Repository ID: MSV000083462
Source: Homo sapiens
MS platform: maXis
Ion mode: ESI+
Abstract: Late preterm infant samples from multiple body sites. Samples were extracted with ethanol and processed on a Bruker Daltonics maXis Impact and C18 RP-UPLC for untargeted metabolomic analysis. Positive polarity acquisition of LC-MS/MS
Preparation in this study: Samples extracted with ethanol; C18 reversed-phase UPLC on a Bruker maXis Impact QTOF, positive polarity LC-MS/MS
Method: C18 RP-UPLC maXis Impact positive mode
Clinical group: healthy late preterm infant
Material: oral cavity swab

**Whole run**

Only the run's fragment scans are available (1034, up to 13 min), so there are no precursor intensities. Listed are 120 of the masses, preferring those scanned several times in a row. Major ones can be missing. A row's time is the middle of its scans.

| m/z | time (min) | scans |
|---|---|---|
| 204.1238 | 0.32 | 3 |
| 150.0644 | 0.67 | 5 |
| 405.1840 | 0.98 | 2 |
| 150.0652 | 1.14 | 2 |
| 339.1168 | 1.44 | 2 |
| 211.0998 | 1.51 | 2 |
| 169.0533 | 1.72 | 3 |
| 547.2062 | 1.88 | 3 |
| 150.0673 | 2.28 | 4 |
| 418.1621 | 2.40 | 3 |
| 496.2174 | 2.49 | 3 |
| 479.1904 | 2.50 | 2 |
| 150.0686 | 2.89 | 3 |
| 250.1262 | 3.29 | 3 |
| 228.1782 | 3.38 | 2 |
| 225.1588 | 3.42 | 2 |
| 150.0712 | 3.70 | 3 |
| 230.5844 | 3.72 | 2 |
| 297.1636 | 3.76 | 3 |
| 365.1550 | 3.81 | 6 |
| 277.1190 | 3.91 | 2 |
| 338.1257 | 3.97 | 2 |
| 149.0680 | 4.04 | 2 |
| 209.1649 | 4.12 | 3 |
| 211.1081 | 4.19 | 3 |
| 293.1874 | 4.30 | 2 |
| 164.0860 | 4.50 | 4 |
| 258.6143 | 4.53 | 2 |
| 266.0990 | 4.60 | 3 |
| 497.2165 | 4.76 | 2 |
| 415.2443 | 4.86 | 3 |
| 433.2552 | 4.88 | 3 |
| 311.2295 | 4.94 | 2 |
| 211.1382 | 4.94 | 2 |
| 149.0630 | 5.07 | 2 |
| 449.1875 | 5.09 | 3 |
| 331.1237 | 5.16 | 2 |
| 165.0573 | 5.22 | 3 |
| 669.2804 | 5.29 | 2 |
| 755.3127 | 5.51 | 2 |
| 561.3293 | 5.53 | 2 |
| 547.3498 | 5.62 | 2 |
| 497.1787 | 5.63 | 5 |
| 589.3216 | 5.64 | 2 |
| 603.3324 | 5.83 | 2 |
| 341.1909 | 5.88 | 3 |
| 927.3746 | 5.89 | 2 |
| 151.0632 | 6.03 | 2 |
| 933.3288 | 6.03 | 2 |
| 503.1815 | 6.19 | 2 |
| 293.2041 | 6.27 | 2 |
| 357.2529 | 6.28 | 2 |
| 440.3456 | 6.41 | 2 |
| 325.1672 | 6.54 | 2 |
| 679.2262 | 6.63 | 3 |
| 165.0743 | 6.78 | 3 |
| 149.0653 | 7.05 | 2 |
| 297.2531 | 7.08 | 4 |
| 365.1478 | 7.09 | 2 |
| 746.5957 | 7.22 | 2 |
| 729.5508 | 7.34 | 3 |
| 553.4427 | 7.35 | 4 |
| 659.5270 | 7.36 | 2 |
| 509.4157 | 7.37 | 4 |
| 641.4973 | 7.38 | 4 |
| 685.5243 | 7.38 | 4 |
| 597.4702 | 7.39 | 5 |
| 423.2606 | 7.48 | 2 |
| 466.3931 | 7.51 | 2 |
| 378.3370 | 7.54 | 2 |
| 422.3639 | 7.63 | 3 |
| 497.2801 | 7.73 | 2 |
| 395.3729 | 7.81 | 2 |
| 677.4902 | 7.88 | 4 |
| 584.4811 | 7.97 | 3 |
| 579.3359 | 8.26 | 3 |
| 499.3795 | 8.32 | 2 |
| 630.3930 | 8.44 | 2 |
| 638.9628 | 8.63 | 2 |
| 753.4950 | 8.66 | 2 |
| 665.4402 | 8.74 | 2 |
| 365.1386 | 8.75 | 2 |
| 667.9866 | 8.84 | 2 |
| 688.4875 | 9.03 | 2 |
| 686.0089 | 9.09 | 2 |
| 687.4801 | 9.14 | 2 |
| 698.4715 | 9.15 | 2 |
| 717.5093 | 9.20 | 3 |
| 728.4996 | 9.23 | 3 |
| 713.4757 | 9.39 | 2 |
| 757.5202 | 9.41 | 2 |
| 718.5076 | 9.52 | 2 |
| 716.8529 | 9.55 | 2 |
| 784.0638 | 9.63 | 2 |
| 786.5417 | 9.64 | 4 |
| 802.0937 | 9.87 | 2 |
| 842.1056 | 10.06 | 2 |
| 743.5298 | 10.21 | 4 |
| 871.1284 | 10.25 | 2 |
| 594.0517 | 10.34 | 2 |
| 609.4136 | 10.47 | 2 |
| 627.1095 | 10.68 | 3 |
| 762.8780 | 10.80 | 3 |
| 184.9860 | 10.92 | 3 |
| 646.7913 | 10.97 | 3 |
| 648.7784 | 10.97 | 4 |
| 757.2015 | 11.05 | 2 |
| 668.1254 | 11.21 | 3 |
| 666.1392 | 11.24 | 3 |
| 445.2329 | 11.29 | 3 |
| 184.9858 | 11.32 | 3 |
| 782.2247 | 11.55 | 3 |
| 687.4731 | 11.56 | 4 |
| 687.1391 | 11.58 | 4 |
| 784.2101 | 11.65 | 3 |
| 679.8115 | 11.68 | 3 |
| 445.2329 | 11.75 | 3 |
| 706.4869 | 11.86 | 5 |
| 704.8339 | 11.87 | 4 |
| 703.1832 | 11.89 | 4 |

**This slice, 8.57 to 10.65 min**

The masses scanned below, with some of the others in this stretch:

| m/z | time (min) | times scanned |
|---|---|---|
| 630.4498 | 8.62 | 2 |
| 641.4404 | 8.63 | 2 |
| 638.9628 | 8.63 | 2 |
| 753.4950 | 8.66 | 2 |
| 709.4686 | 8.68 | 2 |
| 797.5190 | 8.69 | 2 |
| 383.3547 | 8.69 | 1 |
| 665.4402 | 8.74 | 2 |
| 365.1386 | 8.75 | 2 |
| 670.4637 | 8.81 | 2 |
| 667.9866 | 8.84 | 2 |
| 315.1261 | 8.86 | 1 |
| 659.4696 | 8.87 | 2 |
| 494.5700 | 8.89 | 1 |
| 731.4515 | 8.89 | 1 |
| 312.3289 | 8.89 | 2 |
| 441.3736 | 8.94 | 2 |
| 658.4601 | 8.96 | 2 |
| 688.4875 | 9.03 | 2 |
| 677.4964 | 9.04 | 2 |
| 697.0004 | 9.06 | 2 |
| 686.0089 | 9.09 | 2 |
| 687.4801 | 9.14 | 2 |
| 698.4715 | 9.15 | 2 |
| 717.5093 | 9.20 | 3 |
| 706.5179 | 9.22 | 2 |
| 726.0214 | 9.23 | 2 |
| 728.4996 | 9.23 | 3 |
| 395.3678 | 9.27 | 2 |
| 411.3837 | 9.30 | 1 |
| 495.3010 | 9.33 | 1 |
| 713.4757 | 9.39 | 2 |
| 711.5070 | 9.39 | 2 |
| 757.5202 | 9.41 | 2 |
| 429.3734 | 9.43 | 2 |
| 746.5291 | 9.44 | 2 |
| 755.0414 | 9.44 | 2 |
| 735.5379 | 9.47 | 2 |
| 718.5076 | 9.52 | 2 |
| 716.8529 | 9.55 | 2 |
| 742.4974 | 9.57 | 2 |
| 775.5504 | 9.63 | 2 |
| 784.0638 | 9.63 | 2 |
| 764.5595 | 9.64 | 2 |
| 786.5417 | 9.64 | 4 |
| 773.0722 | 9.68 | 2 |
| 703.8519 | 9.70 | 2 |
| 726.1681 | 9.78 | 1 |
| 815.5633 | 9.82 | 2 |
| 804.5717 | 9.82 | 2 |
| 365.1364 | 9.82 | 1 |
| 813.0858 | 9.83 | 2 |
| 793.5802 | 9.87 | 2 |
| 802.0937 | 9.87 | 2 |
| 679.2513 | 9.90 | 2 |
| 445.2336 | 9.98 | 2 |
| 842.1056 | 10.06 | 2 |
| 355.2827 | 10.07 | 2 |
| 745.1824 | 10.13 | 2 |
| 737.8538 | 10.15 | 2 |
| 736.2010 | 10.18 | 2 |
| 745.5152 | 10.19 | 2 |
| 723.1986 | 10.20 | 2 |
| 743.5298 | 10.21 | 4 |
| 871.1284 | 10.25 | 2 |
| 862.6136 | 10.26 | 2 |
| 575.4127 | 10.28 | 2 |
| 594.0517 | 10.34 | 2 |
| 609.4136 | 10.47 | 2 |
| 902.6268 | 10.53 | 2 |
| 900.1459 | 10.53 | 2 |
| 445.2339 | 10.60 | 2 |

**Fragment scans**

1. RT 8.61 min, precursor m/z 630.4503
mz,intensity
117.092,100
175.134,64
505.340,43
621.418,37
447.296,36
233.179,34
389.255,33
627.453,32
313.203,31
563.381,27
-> Ion formula probably C32H65NNaO9+. This ion alone may not settle the call. Estimated probability 0.53.
Peak assignments: 313.203 = C17H29O5+; 175.134 = C9H19O3+; 117.092 = C6H13O2+

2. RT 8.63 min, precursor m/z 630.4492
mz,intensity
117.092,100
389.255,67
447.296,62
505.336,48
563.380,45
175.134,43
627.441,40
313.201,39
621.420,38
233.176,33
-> No confident match or formula.

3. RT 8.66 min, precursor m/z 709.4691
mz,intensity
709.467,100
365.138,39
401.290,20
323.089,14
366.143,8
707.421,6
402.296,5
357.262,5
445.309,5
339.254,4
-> Ranked ion formulas (unconfirmed): C43H65O8+ 0.18.

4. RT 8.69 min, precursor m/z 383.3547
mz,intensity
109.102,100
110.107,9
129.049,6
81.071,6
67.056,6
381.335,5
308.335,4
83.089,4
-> C24H47O3+; most likely C24H46O3 as [M+H]+. No structure assigned. Estimated probability 0.81.
Peak assignments: 109.102 = C8H13+; 81.071 = C6H9+

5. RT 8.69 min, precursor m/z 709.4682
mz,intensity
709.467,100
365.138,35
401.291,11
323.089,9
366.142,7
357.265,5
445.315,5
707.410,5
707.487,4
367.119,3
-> Ion formula probably C37H71KN2O6P+. This ion alone may not settle the call.

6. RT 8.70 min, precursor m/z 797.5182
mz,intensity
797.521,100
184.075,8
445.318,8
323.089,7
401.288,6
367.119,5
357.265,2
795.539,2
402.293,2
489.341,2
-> Not annotated.

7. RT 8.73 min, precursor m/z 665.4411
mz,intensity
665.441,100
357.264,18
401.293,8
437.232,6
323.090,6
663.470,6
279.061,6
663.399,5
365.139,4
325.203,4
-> Ranked ion formulas (unconfirmed): C34H66O10P+ 0.24; C41H61O7+ 0.12.

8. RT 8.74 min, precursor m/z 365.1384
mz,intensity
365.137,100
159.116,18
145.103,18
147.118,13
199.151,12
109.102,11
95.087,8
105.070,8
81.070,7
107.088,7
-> Ion formula probably C22H21O5+. Estimated probability 0.68.
Peak assignments: 365.137 = precursor; 159.116 = C12H15+; 147.118 = C11H15+; 145.103 = C11H13+; 109.102 = C8H13+; 105.070 = C8H9+; 95.087 = C7H11+; 81.070 = C6H9+

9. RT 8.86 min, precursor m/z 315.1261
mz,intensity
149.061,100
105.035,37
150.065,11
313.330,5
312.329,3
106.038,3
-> [M+H]+ of C18H18O5; probably Diethylene glycol dibenzoate, O=C(OCCOCCOC(=O)c1ccccc1)c1ccccc1 or a near isomer. Estimated probability 0.89.
Peak assignments: 149.061 = C9H9O2+; 105.035 = C7H5O+
Ranked candidates for C18H18O5 [M+H]+: Diethylene glycol dibenzoate, O=C(OCCOCCOC(=O)c1ccccc1)c1ccccc1 0.45; not listed 0.55

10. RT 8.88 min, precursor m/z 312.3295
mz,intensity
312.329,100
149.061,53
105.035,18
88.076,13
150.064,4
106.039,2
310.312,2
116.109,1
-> The ion is C20H42NO+. A better scan would help confirm this.

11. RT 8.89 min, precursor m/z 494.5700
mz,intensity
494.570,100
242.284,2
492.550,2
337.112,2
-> The ion is C34H72N+. A better scan would help confirm this.

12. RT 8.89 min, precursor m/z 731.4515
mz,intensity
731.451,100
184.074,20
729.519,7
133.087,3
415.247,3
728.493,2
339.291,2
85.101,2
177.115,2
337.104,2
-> Fragments with one fitting formula: 85.101 C6H13+.

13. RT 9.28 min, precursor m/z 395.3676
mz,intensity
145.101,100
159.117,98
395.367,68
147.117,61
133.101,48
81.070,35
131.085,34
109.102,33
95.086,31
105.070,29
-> C29H47+; most likely C29H50O2 as [M+H-2H2O]+. No structure assigned. Estimated probability 0.90.
Peak assignments: 395.367 = precursor; 159.117 = C12H15+; 147.117 = C11H15+; 145.101 = C11H13+; 133.101 = C10H13+; 131.085 = C10H11+; 109.102 = C8H13+; 105.070 = C8H9+; 95.086 = C7H11+; 81.070 = C6H9+

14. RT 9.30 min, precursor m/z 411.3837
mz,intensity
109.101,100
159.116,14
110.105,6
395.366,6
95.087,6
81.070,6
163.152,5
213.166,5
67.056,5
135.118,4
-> C26H51O3+; most likely C26H50O3 as [M+H]+. No structure assigned. A better scan would help confirm this. Estimated probability 0.86.
Peak assignments: 159.116 = C12H15+; 135.118 = C10H15+; 109.101 = C8H13+; 95.087 = C7H11+; 81.070 = C6H9+; 67.056 = C5H7+

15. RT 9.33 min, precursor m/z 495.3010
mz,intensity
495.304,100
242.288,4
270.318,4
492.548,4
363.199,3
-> The ion is C29H45NaO3P+. This ion alone may not settle the call.

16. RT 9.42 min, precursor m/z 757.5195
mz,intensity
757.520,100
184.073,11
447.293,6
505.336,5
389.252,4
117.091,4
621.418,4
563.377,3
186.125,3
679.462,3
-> Ion formula probably C42H75N2NaO6P+. This ion alone may not settle the call. Estimated probability 0.79.
Peak assignments: 757.520 = precursor; 186.125 = C11H17NNa+; 117.091 = C6H13O2+

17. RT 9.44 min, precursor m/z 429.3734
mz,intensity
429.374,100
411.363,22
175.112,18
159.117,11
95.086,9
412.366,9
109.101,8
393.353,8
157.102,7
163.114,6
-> Tentatively CCC(CCC(C)C1CCC2C3C(=O)C=C4CC(O)CCC4(C)C3CCC12C)C(C)C or a related isomer (C29H48O2, [M+H]+). Estimated probability 0.51.
Peak assignments: 429.374 = precursor; 411.363 = C29H47O+ (loss of H2O); 393.353 = C29H45+ (loss of 2 H2O); 175.112 = C12H15O+; 163.114 = C11H15O+; 159.117 = C12H15+; 157.102 = C12H13+; 109.101 = C8H13+; 95.086 = C7H11+
Ranked candidates for C29H48O2 [M+H]+: CCC(CCC(C)C1CCC2C3C(=O)C=C4CC(O)CCC4(C)C3CCC12C)C(C)C 0.24; 6alpha-hydroxystigmast-4-en-3-one, CCC(CCC(C)C1CCC2C3CC(O)C4=CC(=O)CCC4(C)C3CCC12C)C(C)C 0.10; CCC(CCC(C)C1CCC2C3C(C=O)=C4CC(O)CCC4(C)C3CCC12C)C(C)C 0.05; not listed 0.61

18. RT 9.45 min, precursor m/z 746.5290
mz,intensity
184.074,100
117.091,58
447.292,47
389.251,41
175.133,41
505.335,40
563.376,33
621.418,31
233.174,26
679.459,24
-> Ranked ion formulas (unconfirmed): C40H77NO9P+ 0.09.

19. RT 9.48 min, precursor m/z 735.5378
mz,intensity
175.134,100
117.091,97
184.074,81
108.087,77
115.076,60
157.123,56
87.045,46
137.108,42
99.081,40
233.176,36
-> Ion formula probably C42H76N2O6P+. A better scan would help confirm this. Estimated probability 0.80.
Peak assignments: 184.074 = C5H15NO4P+; 175.134 = C9H19O3+; 157.123 = C9H17O2+; 117.091 = C6H13O2+; 115.076 = C6H11O2+; 99.081 = C6H11O+; 87.045 = C4H7O2+

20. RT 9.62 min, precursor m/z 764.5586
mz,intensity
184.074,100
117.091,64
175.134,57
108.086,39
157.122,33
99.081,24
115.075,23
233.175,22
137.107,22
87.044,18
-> Lipid: PC O-36:6 (C44H78NO7P, [M+H]+). Sum composition; the individual chains are not resolved.
Peak assignments: 233.175 = C12H25O4+; 184.074 = C5H15NO4P+; 175.134 = C9H19O3+; 157.122 = C9H17O2+; 117.091 = C6H13O2+; 115.075 = C6H11O2+; 99.081 = C6H11O+; 87.044 = C4H7O2+

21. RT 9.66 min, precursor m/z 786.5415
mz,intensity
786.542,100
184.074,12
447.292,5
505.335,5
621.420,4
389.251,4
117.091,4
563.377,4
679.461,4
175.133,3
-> Elutes with scan 20, and the two masses fit one molecule, C44H78NO7P, as [M+H]+ there and [M+Na]+ here. So this ion is probably C44H78NNaO7P+.
Peak assignments: 786.542 = precursor; 175.133 = C9H19O3+; 117.091 = C6H13O2+

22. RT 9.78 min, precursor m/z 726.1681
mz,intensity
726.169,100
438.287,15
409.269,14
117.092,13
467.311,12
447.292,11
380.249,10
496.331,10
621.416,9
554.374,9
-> No confident match or formula.

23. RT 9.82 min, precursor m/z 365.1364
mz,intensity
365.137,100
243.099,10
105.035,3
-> Ion formula probably C20H22NaO5+. Estimated probability 0.63.
Peak assignments: 365.137 = precursor; 243.099 = C13H16NaO3+; 105.035 = C7H5O+
Ranked candidates for C20H22O5 [M+Na]+: Di(propylene glycol) dibenzoate, CC(COCC(C)OC(=O)c1ccccc1)OC(=O)c1ccccc1 0.29; 2-(2-benzoyloxypropoxy)propyl benzoate, CC(COC(=O)c1ccccc1)OCC(C)OC(=O)c1ccccc1 0.09; 3-(3-benzoyloxypropoxy)propyl benzoate, O=C(OCCCOCCCOC(=O)c1ccccc1)c1ccccc1 0.06; [2-(benzoyloxymethyl)-2-(hydroxymethyl)butyl] benzoate, CCC(CO)(COC(=O)c1ccccc1)COC(=O)c1ccccc1 0.05; not listed 0.51

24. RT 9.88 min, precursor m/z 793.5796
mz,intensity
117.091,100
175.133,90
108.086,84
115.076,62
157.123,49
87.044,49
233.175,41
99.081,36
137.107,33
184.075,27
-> Fragments with one fitting formula: 87.044 C4H7O2+.

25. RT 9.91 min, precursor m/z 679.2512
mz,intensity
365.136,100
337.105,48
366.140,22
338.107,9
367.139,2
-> Ranked ion formulas (unconfirmed): C40H39O10+ 0.11.

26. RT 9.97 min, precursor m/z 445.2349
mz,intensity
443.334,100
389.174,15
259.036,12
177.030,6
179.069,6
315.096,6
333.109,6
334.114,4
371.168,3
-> Ion formula probably C20H39NaO7P+. Some main peaks are unassigned, so the spectrum may be mixed.

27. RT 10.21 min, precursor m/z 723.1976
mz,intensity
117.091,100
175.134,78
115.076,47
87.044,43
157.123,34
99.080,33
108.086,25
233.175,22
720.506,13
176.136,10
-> Fragments with one fitting formula: 87.044 C4H7O2+.

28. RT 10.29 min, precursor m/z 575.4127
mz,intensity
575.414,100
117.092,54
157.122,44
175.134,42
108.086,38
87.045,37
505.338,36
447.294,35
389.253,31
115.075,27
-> Ranked ion formulas (unconfirmed): C31H59O9+ 0.11. Fragments with one fitting formula: 87.045 C4H7O2+.

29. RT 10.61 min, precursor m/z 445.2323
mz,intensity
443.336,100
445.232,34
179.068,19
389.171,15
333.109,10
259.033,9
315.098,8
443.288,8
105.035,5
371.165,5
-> Ion formula probably C20H39NaO7P+.

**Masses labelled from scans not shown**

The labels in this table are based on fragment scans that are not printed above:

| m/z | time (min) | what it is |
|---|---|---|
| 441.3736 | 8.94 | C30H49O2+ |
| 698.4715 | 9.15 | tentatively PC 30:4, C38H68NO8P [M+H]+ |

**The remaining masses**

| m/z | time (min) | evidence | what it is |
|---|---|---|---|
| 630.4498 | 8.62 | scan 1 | tentatively C32H65NNaO9+ |
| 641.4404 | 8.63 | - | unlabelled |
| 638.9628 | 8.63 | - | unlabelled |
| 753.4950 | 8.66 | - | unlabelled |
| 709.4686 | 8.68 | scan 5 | tentatively C37H71KN2O6P+ |
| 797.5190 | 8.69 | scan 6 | unlabelled |
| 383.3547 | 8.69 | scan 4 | probably C24H46O3 [M+H]+ |
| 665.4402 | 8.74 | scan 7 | unlabelled |
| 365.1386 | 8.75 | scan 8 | tentatively C22H21O5+ |
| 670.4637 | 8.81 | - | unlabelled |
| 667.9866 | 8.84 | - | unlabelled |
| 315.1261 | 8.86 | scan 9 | likely Diethylene glycol dibenzoate or an isomer, C18H18O5 [M+H]+, usually a lab contaminant |
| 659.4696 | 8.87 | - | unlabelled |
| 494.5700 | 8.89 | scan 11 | probably C34H72N+ |
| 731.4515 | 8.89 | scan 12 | unlabelled |
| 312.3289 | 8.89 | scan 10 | probably C20H42NO+ |
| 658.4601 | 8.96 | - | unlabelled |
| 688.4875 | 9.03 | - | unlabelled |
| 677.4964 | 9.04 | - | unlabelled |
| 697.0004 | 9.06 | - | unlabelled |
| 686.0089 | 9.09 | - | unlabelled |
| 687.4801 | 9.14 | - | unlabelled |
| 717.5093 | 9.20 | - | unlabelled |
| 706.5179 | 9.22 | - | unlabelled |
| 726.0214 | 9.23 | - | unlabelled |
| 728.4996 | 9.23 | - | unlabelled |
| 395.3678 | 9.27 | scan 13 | probably C29H50O2 [M+H-2H2O]+ |
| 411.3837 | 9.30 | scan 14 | probably C26H50O3 [M+H]+ |
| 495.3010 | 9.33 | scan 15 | probably C29H45NaO3P+ |
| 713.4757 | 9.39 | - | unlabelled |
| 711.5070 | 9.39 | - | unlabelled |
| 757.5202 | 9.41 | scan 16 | tentatively C42H75N2NaO6P+ |
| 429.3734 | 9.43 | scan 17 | tentatively CCC(CCC(C)C1CCC2C3C(=O)C=C4CC(O)CCC4(C)C3CCC12C)C(C)C or an isomer, C29H48O2 [M+H]+ |
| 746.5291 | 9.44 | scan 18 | unlabelled |
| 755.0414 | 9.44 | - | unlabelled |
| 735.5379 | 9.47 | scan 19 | tentatively C42H76N2O6P+ |
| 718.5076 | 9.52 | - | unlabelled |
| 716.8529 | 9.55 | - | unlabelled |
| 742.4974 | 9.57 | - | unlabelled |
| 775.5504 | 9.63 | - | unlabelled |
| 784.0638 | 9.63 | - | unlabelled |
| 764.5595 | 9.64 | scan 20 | PC O-36:6, C44H78NO7P [M+H]+ |
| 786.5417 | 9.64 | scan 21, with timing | probably [M+Na]+ of the molecule that gives 764.5595 (PC O-36:6) |
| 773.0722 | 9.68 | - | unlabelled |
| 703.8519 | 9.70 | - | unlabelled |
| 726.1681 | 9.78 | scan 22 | unlabelled |
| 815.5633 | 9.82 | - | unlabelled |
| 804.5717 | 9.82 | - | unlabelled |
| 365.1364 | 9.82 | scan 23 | tentatively C20H22NaO5+ |
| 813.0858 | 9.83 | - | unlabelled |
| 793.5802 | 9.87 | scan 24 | unlabelled |
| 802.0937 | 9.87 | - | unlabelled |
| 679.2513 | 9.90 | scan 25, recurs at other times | unlabelled (perhaps background, or a peak's tail) |
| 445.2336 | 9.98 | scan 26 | tentatively C20H39NaO7P+ (the spectrum may be mixed) |
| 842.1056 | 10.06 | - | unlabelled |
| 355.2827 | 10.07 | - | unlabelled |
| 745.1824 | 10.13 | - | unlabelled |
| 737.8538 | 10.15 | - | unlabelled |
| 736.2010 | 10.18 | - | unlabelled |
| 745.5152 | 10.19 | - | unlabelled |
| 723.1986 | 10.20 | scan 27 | unlabelled |
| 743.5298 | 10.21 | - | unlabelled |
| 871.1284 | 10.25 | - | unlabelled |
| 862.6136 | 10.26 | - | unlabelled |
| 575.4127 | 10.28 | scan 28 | unlabelled |
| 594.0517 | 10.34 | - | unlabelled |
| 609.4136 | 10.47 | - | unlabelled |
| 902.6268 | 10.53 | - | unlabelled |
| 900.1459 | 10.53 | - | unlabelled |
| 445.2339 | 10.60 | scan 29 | tentatively C20H39NaO7P+ |

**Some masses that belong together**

- At 9.64 min, 2 masses probably come from one molecule, PC O-36:6 (C44H78NO7P): 764.5595 [M+H]+ and 786.5417 [M+Na]+.